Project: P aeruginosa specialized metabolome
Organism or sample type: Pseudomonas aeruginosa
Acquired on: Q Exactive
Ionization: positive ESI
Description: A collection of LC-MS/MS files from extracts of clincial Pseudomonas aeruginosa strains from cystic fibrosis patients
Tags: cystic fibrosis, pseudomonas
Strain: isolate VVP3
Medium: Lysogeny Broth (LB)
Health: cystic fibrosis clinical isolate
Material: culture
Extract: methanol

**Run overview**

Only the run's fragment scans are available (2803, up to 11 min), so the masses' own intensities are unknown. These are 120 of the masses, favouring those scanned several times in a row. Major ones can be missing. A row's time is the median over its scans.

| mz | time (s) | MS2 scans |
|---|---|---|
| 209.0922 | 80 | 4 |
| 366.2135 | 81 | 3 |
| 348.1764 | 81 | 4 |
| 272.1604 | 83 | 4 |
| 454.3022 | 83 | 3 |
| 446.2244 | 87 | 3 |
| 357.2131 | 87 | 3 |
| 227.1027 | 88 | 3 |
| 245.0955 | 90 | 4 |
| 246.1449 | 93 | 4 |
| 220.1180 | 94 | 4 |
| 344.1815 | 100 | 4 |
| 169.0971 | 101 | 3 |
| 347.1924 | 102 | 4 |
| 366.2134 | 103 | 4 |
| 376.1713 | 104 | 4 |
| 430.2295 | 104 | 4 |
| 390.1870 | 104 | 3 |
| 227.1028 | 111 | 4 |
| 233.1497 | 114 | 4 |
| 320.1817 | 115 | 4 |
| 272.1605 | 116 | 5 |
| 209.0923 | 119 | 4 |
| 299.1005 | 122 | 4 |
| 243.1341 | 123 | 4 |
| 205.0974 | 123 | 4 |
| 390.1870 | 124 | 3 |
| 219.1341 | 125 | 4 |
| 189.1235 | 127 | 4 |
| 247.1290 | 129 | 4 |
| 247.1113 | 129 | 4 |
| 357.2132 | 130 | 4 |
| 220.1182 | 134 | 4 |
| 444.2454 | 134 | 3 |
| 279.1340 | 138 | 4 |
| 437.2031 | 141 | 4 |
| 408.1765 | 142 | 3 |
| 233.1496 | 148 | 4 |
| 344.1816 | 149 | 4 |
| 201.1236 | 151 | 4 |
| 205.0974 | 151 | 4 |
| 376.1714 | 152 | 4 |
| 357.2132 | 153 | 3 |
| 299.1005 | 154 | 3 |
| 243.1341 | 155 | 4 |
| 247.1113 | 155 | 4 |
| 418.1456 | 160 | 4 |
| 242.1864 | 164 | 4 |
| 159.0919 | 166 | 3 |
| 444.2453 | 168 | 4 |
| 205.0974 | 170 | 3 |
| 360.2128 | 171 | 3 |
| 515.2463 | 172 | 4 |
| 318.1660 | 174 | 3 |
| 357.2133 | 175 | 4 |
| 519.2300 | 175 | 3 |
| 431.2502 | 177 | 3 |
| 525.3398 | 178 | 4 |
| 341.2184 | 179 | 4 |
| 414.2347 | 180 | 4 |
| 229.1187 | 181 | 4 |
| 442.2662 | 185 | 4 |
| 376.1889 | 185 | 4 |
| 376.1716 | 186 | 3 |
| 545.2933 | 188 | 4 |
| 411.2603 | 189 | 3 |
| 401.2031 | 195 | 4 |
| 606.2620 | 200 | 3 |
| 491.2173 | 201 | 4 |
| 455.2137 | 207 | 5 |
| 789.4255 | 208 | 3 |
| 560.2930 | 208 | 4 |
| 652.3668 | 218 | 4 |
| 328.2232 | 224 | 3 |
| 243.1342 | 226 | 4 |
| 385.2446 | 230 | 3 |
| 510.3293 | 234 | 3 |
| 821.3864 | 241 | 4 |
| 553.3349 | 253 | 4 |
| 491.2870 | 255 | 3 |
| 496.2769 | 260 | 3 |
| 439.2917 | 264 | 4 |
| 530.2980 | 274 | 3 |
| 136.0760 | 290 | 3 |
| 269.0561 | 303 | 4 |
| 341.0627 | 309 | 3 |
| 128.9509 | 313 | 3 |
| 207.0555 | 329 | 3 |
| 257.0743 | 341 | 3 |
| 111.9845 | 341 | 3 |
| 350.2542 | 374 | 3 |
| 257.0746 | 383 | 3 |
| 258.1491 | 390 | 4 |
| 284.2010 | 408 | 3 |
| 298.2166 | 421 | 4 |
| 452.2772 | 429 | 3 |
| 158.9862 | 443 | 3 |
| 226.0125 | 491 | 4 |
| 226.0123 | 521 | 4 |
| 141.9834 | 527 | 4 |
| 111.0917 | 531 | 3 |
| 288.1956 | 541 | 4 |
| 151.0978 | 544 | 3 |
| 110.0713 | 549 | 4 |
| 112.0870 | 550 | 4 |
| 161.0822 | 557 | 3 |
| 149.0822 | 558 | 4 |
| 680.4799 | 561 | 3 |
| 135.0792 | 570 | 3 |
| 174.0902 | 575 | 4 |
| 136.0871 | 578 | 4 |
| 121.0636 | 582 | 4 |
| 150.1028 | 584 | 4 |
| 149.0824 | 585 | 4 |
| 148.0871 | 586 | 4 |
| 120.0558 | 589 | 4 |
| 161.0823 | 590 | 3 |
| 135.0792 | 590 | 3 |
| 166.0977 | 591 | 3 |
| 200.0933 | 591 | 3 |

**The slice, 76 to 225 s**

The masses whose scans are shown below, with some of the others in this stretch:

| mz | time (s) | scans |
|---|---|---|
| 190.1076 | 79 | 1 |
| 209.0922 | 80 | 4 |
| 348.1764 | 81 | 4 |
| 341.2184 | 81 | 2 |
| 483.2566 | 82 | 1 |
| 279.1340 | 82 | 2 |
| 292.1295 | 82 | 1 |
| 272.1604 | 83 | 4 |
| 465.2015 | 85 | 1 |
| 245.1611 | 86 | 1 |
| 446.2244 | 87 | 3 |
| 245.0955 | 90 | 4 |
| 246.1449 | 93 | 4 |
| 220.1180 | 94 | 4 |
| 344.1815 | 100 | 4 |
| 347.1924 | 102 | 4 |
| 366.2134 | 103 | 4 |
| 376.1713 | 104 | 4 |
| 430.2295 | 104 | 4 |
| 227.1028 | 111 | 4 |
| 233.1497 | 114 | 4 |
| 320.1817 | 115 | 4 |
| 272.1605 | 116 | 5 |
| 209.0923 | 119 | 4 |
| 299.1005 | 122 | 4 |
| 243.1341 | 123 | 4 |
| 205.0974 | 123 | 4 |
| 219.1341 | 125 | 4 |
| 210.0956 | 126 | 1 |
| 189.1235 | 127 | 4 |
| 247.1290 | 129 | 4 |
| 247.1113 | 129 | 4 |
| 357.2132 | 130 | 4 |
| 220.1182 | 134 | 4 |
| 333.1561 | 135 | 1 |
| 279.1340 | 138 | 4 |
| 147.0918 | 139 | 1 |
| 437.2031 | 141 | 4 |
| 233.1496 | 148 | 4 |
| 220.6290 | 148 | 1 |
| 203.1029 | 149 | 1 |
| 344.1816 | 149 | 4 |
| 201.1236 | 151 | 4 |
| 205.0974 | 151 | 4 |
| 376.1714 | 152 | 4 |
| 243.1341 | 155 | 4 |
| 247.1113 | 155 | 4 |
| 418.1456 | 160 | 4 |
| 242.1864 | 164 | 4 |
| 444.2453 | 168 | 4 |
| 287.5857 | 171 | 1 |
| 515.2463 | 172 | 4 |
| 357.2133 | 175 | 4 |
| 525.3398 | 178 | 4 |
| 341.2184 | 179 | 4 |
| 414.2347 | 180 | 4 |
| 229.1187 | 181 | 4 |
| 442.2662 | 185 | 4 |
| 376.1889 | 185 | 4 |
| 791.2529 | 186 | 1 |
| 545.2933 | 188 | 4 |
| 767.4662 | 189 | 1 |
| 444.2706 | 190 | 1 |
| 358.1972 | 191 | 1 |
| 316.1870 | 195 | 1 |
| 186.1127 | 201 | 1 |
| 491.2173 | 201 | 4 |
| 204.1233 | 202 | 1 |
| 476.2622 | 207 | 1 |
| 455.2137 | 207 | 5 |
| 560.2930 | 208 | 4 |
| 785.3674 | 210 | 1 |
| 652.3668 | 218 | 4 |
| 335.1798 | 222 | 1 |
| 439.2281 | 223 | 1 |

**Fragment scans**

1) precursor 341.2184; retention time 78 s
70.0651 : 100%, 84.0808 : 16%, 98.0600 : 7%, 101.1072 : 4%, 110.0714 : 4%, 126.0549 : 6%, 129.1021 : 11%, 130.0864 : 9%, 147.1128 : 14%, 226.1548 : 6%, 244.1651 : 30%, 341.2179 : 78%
[M+H]+ of prolylprolyllysine (C16H28N4O4); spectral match. NCCCCC(NC(=O)C1CCCN1C(=O)C1CCCN1)C(=O)O. (Organic Polymers > Polypeptides).
Assigned peaks: 70.0651: C4H8N+ pyrrolinium (proline/pyrrolidine immonium); 84.0808: C5H10N+; 98.0600: C5H8NO+ (piece *C(=O)C1CCCN1); 101.1072: C5H13N2+; 110.0714: C5H8N3+; 126.0549: C6H8NO2+; 129.1021: C6H13N2O+; 130.0864: C6H12NO2+ (piece *C(CCCCN)C(=O)O); 147.1128: C6H15N2O2+ (piece *NC(CCCCN)C(=O)O); 226.1548: C11H20N3O2+; 244.1651: C11H22N3O3+ (piece *N1CCCC1C(=O)NC(CCCCN)C(=O)O); 341.2179: precursor

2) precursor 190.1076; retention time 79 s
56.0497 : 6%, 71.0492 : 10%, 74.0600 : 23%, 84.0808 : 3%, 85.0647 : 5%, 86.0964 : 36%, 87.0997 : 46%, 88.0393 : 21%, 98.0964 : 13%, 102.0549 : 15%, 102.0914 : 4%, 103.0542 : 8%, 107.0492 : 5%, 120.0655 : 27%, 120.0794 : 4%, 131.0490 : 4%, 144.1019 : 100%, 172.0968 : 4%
Composition C8H16NO4+; not identified further. Likely class: Carboxylic acids and derivatives.
Assigned peaks: 56.0497: C3H6N+; 71.0492: C4H7O+; 74.0600: C3H8NO+; 85.0647: C5H9O+; 86.0964: C5H12N+; 88.0393: C3H6NO2+; 98.0964: C6H12N+; 102.0549: C4H8NO2+; 107.0492: C7H7O+; 120.0655: C4H10NO3+; 144.1019: C7H14NO2+; 172.0968: C8H14NO3+

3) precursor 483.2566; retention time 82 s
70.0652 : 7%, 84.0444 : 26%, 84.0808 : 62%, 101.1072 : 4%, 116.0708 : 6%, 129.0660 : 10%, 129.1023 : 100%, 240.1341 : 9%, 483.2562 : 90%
Composition C21H35N6O7+; not identified further.
Assigned peaks: 70.0652: C4H8N+; 84.0444: C4H6NO+; 84.0808: C5H10N+; 116.0708: C5H10NO2+; 129.0660: C5H9N2O2+; 129.1023: C6H13N2O+; 240.1341: C11H18N3O3+; 483.2562: precursor

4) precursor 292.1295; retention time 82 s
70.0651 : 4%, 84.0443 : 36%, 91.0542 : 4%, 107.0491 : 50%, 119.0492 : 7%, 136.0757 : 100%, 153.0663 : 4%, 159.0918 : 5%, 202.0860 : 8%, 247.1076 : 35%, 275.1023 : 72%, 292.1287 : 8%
Composition C14H18N3O4+; not identified further. Likely class: Carboxylic acids and derivatives.
Ranked candidates for C14H17N3O4 [M+H]+: NC(=O)CCC1NC(=O)C(Cc2ccc(O)cc2)NC1=O (in silico): 0.12; other: 0.88
Assigned peaks: 84.0443: C4H6NO+; 91.0542: C7H7+; 107.0491: C7H7O+; 119.0492: C8H7O+; 136.0757: C8H10NO+; 159.0918: C10H11N2+; 202.0860: C12H12NO2+; 247.1076: C13H15N2O3+; 275.1023: C14H15N2O4+; 292.1287: precursor

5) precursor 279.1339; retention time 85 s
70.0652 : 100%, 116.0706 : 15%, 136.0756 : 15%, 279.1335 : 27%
Ion C14H19N2O4+, likely [M+H]+ of C14H18N2O4; structure open. Likely class: Carboxylic acids and derivatives.
Assigned peaks: 70.0652: C4H8N+; 116.0706: C5H10NO2+; 136.0756: C8H10NO+; 279.1335: precursor

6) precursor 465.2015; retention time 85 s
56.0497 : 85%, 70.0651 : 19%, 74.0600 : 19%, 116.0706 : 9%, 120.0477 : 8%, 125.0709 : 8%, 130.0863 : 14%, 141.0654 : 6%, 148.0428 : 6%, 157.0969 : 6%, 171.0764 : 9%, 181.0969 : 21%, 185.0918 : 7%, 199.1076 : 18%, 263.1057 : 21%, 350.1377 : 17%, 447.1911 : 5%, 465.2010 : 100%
Ion C18H33N4O8S+, likely [M+H]+ of C18H32N4O8S; structure open.
Ranked candidates for C18H32N4O8S [M+H]+: CC(O)C(N)C(=O)NC(C(=O)NC(CCS(C)=O)C(=O)N1CCCC1C(=O)O)C(C)O (in silico): 0.13; other: 0.87
Assigned peaks: 56.0497: C3H6N+; 70.0651: C4H8N+; 74.0600: C3H8NO+; 116.0706: C5H10NO2+; 120.0477: C4H10NOS+; 125.0709: C6H9N2O+; 130.0863: C6H12NO2+; 141.0654: C6H9N2O2+; 148.0428: C5H10NO2S+; 157.0969: C7H13N2O2+; 171.0764: C7H11N2O3+; 181.0969: C9H13N2O2+; 185.0918: C8H13N2O3+; 199.1076: C9H15N2O3+; 263.1057: C10H19N2O4S+; 350.1377: C13H24N3O6S+; 447.1911: C18H31N4O7S+; 465.2010: precursor

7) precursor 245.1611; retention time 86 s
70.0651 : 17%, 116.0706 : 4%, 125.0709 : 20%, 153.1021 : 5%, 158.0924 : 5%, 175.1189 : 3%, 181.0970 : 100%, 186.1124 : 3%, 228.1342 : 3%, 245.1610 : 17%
Ion C10H21N4O3+, likely [M+H]+ of C10H20N4O3; structure open. Likely class: Carboxylic acids and derivatives.
Assigned peaks: 70.0651: C4H8N+; 116.0706: C5H10NO2+; 125.0709: C6H9N2O+; 153.1021: C8H13N2O+; 158.0924: C6H12N3O2+; 181.0970: C9H13N2O2+; 245.1610: precursor

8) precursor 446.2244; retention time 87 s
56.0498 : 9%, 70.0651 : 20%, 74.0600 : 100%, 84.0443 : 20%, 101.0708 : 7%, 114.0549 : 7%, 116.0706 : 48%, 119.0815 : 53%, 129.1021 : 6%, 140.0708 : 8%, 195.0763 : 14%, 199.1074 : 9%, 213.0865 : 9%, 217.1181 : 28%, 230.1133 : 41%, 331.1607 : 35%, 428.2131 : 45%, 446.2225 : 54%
Ion C18H32N5O8+, likely [M+H]+ of C18H31N5O8; structure open. Likely class: Carboxylic acids and derivatives.
Ranked candidates for C18H31N5O8 [M+H]+: CC(O)C(N)C(=O)NC(CCC(N)=O)C(=O)NC(C(=O)N1CCCC1C(=O)O)C(C)O (in silico): 0.18; other: 0.82
Assigned peaks: 56.0498: C3H6N+; 70.0651: C4H8N+; 74.0600: C3H8NO+; 84.0443: C4H6NO+; 101.0708: C4H9N2O+; 114.0549: C5H8NO2+; 116.0706: C5H10NO2+; 119.0815: C4H11N2O2+; 129.1021: C6H13N2O+; 140.0708: C7H10NO2+; 195.0763: C9H11N2O3+; 199.1074: C9H15N2O3+; 213.0865: C9H13N2O4+; 217.1181: C9H17N2O4+; 230.1133: C9H16N3O4+; 331.1607: C13H23N4O6+; 428.2131: C18H30N5O7+; 446.2225: precursor

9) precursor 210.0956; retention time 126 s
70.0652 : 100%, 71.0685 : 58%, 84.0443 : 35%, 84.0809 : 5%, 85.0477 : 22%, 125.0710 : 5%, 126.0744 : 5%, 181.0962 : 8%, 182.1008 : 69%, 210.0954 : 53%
Composition C10H13N2O3+; not identified further. The selected precursor is its M+1 isotope peak.

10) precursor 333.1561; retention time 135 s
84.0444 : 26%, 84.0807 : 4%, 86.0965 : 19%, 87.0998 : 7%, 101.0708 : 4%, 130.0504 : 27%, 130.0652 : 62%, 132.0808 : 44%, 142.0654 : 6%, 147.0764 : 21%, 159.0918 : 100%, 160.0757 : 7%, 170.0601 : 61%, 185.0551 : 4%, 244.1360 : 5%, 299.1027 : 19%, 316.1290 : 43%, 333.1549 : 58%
Tentatively tryptophylglutamine, NC(=O)CCC(NC(=O)C(N)Cc1c[nH]c2ccccc12)C(=O)O or a related isomer (C16H20N4O4, [M+H]+). Likely class: Carboxylic acids and derivatives.
Assigned peaks: 84.0444: C4H6NO+; 86.0965: C5H12N+; 101.0708: C4H9N2O+; 130.0504: C5H8NO3+; 130.0652: C9H8N+; 132.0808: C9H10N+; 142.0654: C10H8N+; 147.0764: C5H11N2O3+; 159.0918: C10H11N2+; 160.0757: C10H10NO+; 170.0601: C11H8NO+; 185.0551: C7H9N2O4+; 316.1290: C16H18N3O4+; 333.1549: precursor

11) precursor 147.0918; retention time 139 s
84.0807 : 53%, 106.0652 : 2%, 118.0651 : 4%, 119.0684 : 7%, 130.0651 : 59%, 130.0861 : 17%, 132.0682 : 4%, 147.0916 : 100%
Composition C9H11N2+; not identified further.

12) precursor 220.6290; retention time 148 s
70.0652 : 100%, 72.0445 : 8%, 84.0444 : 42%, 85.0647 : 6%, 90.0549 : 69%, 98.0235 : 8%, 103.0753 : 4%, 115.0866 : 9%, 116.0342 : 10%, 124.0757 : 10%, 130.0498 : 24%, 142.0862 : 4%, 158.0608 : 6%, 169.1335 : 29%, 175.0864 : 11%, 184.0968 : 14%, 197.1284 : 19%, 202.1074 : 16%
No formula scored well. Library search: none.

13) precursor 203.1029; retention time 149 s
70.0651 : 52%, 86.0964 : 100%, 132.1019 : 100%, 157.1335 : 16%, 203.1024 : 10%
Ion C8H15N2O4+, likely [M+H]+ of C8H14N2O4; structure open.
Ranked candidates for C8H14N2O4 [M+H]+: 2-[ethyl(oxamoyl)amino]butanoic acid, CCC(C(=O)O)N(CC)C(=O)C(N)=O: 0.22; other: 0.78
Assigned peaks: 70.0651: C4H8N+; 86.0964: C5H12N+; 132.1019: C6H14NO2+; 203.1024: precursor

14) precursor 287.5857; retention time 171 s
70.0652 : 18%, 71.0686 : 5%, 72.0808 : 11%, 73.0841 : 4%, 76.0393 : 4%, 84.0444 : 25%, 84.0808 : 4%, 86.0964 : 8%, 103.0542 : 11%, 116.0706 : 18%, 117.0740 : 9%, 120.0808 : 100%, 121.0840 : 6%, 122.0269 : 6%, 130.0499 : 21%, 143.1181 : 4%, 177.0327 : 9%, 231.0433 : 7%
Small ions: 86.0964 C5H12N+, 84.0444 C4H6NO+, 72.0808 C4H10N+, 70.0652 C4H8N+. No formula scored well. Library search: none.

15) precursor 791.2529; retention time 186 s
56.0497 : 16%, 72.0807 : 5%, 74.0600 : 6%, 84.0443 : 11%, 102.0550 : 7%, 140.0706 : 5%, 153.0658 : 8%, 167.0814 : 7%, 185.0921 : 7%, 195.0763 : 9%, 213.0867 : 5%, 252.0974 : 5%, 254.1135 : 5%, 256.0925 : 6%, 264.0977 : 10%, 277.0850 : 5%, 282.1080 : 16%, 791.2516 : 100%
Small ions: 167.0814 C8H11N2O2+, 153.0658 C7H9N2O2+, 140.0706 C7H10NO2+, 102.0550 C4H8NO2+, 84.0443 C4H6NO+, 74.0600 C3H8NO+, 72.0807 C4H10N+, 56.0497 C3H6N+. No formula scored well. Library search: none.

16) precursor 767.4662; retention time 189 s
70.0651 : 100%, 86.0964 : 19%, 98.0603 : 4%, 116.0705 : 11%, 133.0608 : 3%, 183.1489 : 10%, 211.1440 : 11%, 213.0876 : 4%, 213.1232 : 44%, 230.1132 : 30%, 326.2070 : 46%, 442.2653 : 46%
Small ions: 116.0705 C5H10NO2+, 86.0964 C5H12N+, 70.0651 C4H8N+. No formula scored well. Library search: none.

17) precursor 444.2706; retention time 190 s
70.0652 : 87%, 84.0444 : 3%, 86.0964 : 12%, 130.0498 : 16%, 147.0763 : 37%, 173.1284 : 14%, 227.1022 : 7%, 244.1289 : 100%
Ranked ion formulas (unconfirmed): C21H38N3O7+, score 0.87. Top candidate: [M+H]+ of C21H37N3O7. If C21H38N3O7+: assigned product ions: 244.1289 C10H18N3O4+, 227.1022 C10H15N2O4+, 173.1284 C8H17N2O2+, 147.0763 C5H11N2O3+, 130.0498 C5H8NO3+, 86.0964 C5H12N+, 70.0652 C4H8N+. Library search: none.

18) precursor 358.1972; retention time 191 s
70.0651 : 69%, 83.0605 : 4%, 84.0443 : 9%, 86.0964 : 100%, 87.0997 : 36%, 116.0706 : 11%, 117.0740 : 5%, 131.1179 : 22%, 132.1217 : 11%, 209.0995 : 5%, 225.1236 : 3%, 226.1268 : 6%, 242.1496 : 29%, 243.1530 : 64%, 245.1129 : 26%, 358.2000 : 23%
Ion C16H28N3O6+, likely [M+H]+ of C16H27N3O6; structure open.
Ranked candidates for C16H27N3O6 [M+H]+: Ile-Pro-Glu, CCC(C)C(N)C(=O)N1CCCC1C(=O)NC(CCC(=O)O)C(=O)O: 0.15; Leu-Pro-Glu, CC(C)CC(N)C(=O)N1CCCC1C(=O)NC(CCC(=O)O)C(=O)O: 0.12; Ile-Glu-Pro, CCC(C)C(N)C(=O)NC(CCC(=O)O)C(=O)N1CCCC1C(=O)O: 0.11; Leu-Glu-Pro, CC(C)CC(N)C(=O)NC(CCC(=O)O)C(=O)N1CCCC1C(=O)O: 0.07; other: 0.55
Assigned peaks: 70.0651: C4H8N+; 84.0443: C4H6NO+; 86.0964: C5H12N+; 116.0706: C5H10NO2+; 131.1179: C6H15N2O+; 242.1496: C11H20N3O3+; 245.1129: C10H17N2O5+; 358.2000: precursor

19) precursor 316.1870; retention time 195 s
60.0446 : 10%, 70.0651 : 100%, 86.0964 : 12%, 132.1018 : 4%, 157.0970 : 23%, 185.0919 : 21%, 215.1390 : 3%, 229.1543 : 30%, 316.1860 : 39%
Tentatively Ser-Pro-Ile, CCC(C)C(NC(=O)C1CCCN1C(=O)C(N)CO)C(=O)O or a related isomer (C14H25N3O5, [M+H]+).
Assigned peaks: 60.0446: C2H6NO+; 70.0651: C4H8N+; 86.0964: C5H12N+; 132.1018: C6H14NO2+; 157.0970: C7H13N2O2+; 185.0919: C8H13N2O3+; 229.1543: C11H21N2O3+; 316.1860: precursor

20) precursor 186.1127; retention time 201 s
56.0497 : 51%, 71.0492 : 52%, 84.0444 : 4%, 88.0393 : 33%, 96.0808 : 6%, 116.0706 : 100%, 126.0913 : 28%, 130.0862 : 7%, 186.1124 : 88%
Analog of C4-homoserine lactone (CCCC(=O)NC1CCOC1=O); mass difference +14.0157, +CH2. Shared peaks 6, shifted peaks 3. So [M+H]+ of C9H15NO3. The formula is firmer than the structure.
Assigned peaks: 56.0497: C3H6N+; 71.0492: C4H7O+; 84.0444: C4H6NO+; 88.0393: C3H6NO2+; 116.0706: C5H10NO2+; 186.1124: precursor

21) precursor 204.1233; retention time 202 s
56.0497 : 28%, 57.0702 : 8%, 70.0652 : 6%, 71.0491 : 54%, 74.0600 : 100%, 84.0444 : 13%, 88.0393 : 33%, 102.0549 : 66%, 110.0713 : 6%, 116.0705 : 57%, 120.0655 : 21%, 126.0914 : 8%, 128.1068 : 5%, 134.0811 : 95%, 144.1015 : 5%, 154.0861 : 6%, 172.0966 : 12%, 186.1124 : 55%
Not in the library, but it fragments like 3-hydroxypentanoyl homoserine (CCC(O)CC(=O)NC(CCO)C(=O)O) offset by -15.9949 = -O. (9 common, 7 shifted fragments) Likely C9H17NO4, observed as [M+H]+. Suggests one oxygen fewer (a deoxy form). The scaffold is a hypothesis.
Assigned peaks: 56.0497: C3H6N+; 70.0652: C4H8N+; 71.0491: C4H7O+; 74.0600: C3H8NO+; 84.0444: C4H6NO+; 88.0393: C3H6NO2+; 102.0549: C4H8NO2+; 116.0705: C5H10NO2+; 126.0914: C7H12NO+; 134.0811: C5H12NO3+; 144.1015: C7H14NO2+; 154.0861: C8H12NO2+; 172.0966: C8H14NO3+; 186.1124: C9H16NO3+

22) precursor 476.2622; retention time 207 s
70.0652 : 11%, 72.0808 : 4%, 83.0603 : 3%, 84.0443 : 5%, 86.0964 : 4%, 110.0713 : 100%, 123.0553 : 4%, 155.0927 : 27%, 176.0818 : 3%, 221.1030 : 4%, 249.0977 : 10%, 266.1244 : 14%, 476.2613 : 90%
Ion C22H34N7O5+, likely [M+H]+ of C22H33N7O5; structure open.
Ranked candidates for C22H33N7O5 [M+H]+: CC(C)CC1NC(=O)C2CCCN2C(=O)C(CCC(N)=O)NC(=O)C(Cc2cnc[nH]2)NC1=O (in silico): 0.06; CCC(C)C1NC(=O)C2CCCN2C(=O)C(CCC(N)=O)NC(=O)C(Cc2cnc[nH]2)NC1=O (in silico): 0.06; other: 0.88
Assigned peaks: 70.0652: C4H8N+; 72.0808: C4H10N+; 84.0443: C4H6NO+; 86.0964: C5H12N+; 110.0713: C5H8N3+; 155.0927: C6H11N4O+; 249.0977: C11H13N4O3+; 266.1244: C11H16N5O3+; 476.2613: precursor

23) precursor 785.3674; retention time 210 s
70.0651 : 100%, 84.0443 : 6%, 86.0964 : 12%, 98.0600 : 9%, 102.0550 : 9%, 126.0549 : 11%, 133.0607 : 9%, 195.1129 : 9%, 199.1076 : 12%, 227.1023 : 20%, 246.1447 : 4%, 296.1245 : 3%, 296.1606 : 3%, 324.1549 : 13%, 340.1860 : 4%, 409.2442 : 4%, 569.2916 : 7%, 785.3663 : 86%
Ion C33H53N8O14+, likely [M+H]+ of C33H52N8O14; structure open.
Assigned peaks: 70.0651: C4H8N+; 84.0443: C4H6NO+; 86.0964: C5H12N+; 98.0600: C5H8NO+; 102.0550: C4H8NO2+; 126.0549: C6H8NO2+; 133.0607: C4H9N2O3+; 195.1129: C10H15N2O2+; 199.1076: C9H15N2O3+; 227.1023: C10H15N2O4+; 324.1549: C15H22N3O5+; 785.3663: precursor

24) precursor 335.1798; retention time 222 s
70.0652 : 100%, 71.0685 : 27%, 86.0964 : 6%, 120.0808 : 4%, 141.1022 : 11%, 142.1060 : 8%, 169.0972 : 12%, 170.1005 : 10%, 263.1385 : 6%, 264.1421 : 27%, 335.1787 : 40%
Tentatively Ala-Pro-Phe, CC(N)C(=O)N1CCCC1C(=O)NC(Cc1ccccc1)C(=O)O or a related isomer (C17H23N3O4, [M+H]+). The selected precursor is its M+1 isotope peak.

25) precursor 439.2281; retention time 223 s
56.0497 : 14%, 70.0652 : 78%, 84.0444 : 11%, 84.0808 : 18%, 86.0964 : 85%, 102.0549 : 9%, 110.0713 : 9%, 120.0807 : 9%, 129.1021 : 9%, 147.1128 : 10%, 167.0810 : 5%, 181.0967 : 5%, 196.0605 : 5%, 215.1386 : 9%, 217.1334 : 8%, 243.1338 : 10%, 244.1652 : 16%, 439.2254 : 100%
Small ions: 167.0810 C8H11N2O2+, 147.1128 C6H15N2O2+, 129.1021 C6H13N2O+, 120.0807 C8H10N+, 110.0713 C5H8N3+, 102.0549 C4H8NO2+, 86.0964 C5H12N+, 84.0808 C5H10N+, 84.0444 C4H6NO+, 70.0652 C4H8N+, 56.0497 C3H6N+. Ranked ion formulas (unconfirmed): C17H32N6NaO6+, score 0.08. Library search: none.

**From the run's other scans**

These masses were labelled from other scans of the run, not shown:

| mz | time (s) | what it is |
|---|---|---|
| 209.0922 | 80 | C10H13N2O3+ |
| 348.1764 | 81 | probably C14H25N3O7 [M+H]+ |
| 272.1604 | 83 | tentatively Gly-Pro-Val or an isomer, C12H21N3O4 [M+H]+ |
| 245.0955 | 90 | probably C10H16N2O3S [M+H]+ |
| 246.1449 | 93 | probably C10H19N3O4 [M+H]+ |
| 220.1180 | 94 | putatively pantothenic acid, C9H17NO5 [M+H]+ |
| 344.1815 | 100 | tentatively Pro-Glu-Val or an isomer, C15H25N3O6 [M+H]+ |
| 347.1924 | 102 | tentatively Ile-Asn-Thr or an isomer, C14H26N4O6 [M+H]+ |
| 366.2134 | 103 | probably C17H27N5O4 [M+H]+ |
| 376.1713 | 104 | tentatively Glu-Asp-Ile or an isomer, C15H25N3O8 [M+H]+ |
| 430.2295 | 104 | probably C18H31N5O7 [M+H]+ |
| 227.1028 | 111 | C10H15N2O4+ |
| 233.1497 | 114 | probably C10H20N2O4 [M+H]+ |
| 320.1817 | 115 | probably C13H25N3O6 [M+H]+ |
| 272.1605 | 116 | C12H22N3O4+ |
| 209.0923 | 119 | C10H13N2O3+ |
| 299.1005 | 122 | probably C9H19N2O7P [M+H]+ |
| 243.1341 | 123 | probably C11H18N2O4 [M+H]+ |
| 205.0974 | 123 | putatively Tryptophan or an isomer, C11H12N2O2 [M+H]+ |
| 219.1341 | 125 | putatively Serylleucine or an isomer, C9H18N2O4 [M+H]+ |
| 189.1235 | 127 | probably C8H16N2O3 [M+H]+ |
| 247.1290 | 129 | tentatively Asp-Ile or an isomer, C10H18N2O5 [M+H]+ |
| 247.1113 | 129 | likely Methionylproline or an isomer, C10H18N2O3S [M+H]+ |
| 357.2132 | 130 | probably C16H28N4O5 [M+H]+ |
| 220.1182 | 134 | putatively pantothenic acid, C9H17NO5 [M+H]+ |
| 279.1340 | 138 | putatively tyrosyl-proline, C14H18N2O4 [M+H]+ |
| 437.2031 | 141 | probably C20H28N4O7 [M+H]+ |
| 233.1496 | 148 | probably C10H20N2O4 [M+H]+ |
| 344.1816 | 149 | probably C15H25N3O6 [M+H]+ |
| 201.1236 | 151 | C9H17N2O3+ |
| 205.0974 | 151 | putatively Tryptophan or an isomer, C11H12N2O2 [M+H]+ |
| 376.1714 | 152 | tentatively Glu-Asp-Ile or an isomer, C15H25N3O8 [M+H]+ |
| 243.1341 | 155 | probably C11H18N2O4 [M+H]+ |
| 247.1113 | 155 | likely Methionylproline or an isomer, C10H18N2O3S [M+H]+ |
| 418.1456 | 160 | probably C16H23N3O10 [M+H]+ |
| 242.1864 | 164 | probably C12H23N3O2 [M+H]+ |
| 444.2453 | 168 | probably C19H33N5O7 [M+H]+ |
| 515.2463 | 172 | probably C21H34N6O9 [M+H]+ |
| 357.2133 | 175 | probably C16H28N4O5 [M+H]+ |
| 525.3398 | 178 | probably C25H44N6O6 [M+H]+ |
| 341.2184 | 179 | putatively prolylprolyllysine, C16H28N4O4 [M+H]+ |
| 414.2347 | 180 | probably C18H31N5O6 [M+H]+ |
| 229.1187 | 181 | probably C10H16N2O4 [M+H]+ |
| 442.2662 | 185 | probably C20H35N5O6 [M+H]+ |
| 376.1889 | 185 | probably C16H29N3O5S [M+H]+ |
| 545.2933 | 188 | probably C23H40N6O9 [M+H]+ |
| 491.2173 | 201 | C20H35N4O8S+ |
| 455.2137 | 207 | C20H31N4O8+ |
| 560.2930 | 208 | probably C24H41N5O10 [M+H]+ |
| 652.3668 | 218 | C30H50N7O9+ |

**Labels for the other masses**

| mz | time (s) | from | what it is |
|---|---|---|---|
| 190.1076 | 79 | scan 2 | C8H16NO4+ |
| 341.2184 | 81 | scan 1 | putatively prolylprolyllysine, C16H28N4O4 [M+H]+ |
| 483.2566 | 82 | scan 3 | C21H35N6O7+ |
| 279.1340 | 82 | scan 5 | probably C14H18N2O4 [M+H]+ |
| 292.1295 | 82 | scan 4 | C14H18N3O4+ |
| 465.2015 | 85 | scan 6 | probably C18H32N4O8S [M+H]+ |
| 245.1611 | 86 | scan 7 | probably C10H20N4O3 [M+H]+ |
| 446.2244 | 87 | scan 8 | probably C18H31N5O8 [M+H]+ |
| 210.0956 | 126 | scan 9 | perhaps an isotope peak of C10H13N2O3+ |
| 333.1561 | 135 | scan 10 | tentatively tryptophylglutamine or an isomer, C16H20N4O4 [M+H]+ |
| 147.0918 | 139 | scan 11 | probably C9H11N2+ |
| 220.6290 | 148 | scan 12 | unknown |
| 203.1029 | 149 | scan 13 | probably C8H14N2O4 [M+H]+ |
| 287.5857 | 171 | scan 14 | unknown |
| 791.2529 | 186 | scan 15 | unknown |
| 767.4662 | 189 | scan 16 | unknown |
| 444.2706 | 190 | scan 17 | unknown |
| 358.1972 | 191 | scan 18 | probably C16H27N3O6 [M+H]+ |
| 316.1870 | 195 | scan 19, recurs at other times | tentatively Ser-Pro-Ile or an isomer, C14H25N3O5 [M+H]+ (perhaps background, or a peak's tail) |
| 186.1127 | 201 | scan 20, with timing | probably [M+H-H2O]+ of the molecule that gives 204.1233 (C9H17NO4) |
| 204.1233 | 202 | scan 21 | probably C9H17NO4 [M+H]+ |
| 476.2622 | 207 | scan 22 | probably C22H33N7O5 [M+H]+ |
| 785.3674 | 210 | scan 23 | probably C33H52N8O14 [M+H]+ |
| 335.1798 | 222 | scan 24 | perhaps an isotope peak of C17H24N3O4+ |
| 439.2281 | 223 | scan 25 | unknown |

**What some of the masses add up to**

- At 202 s, 2 masses probably come from one molecule, C9H17NO4: 204.1233 [M+H]+ and 186.1127 [M+H-H2O]+.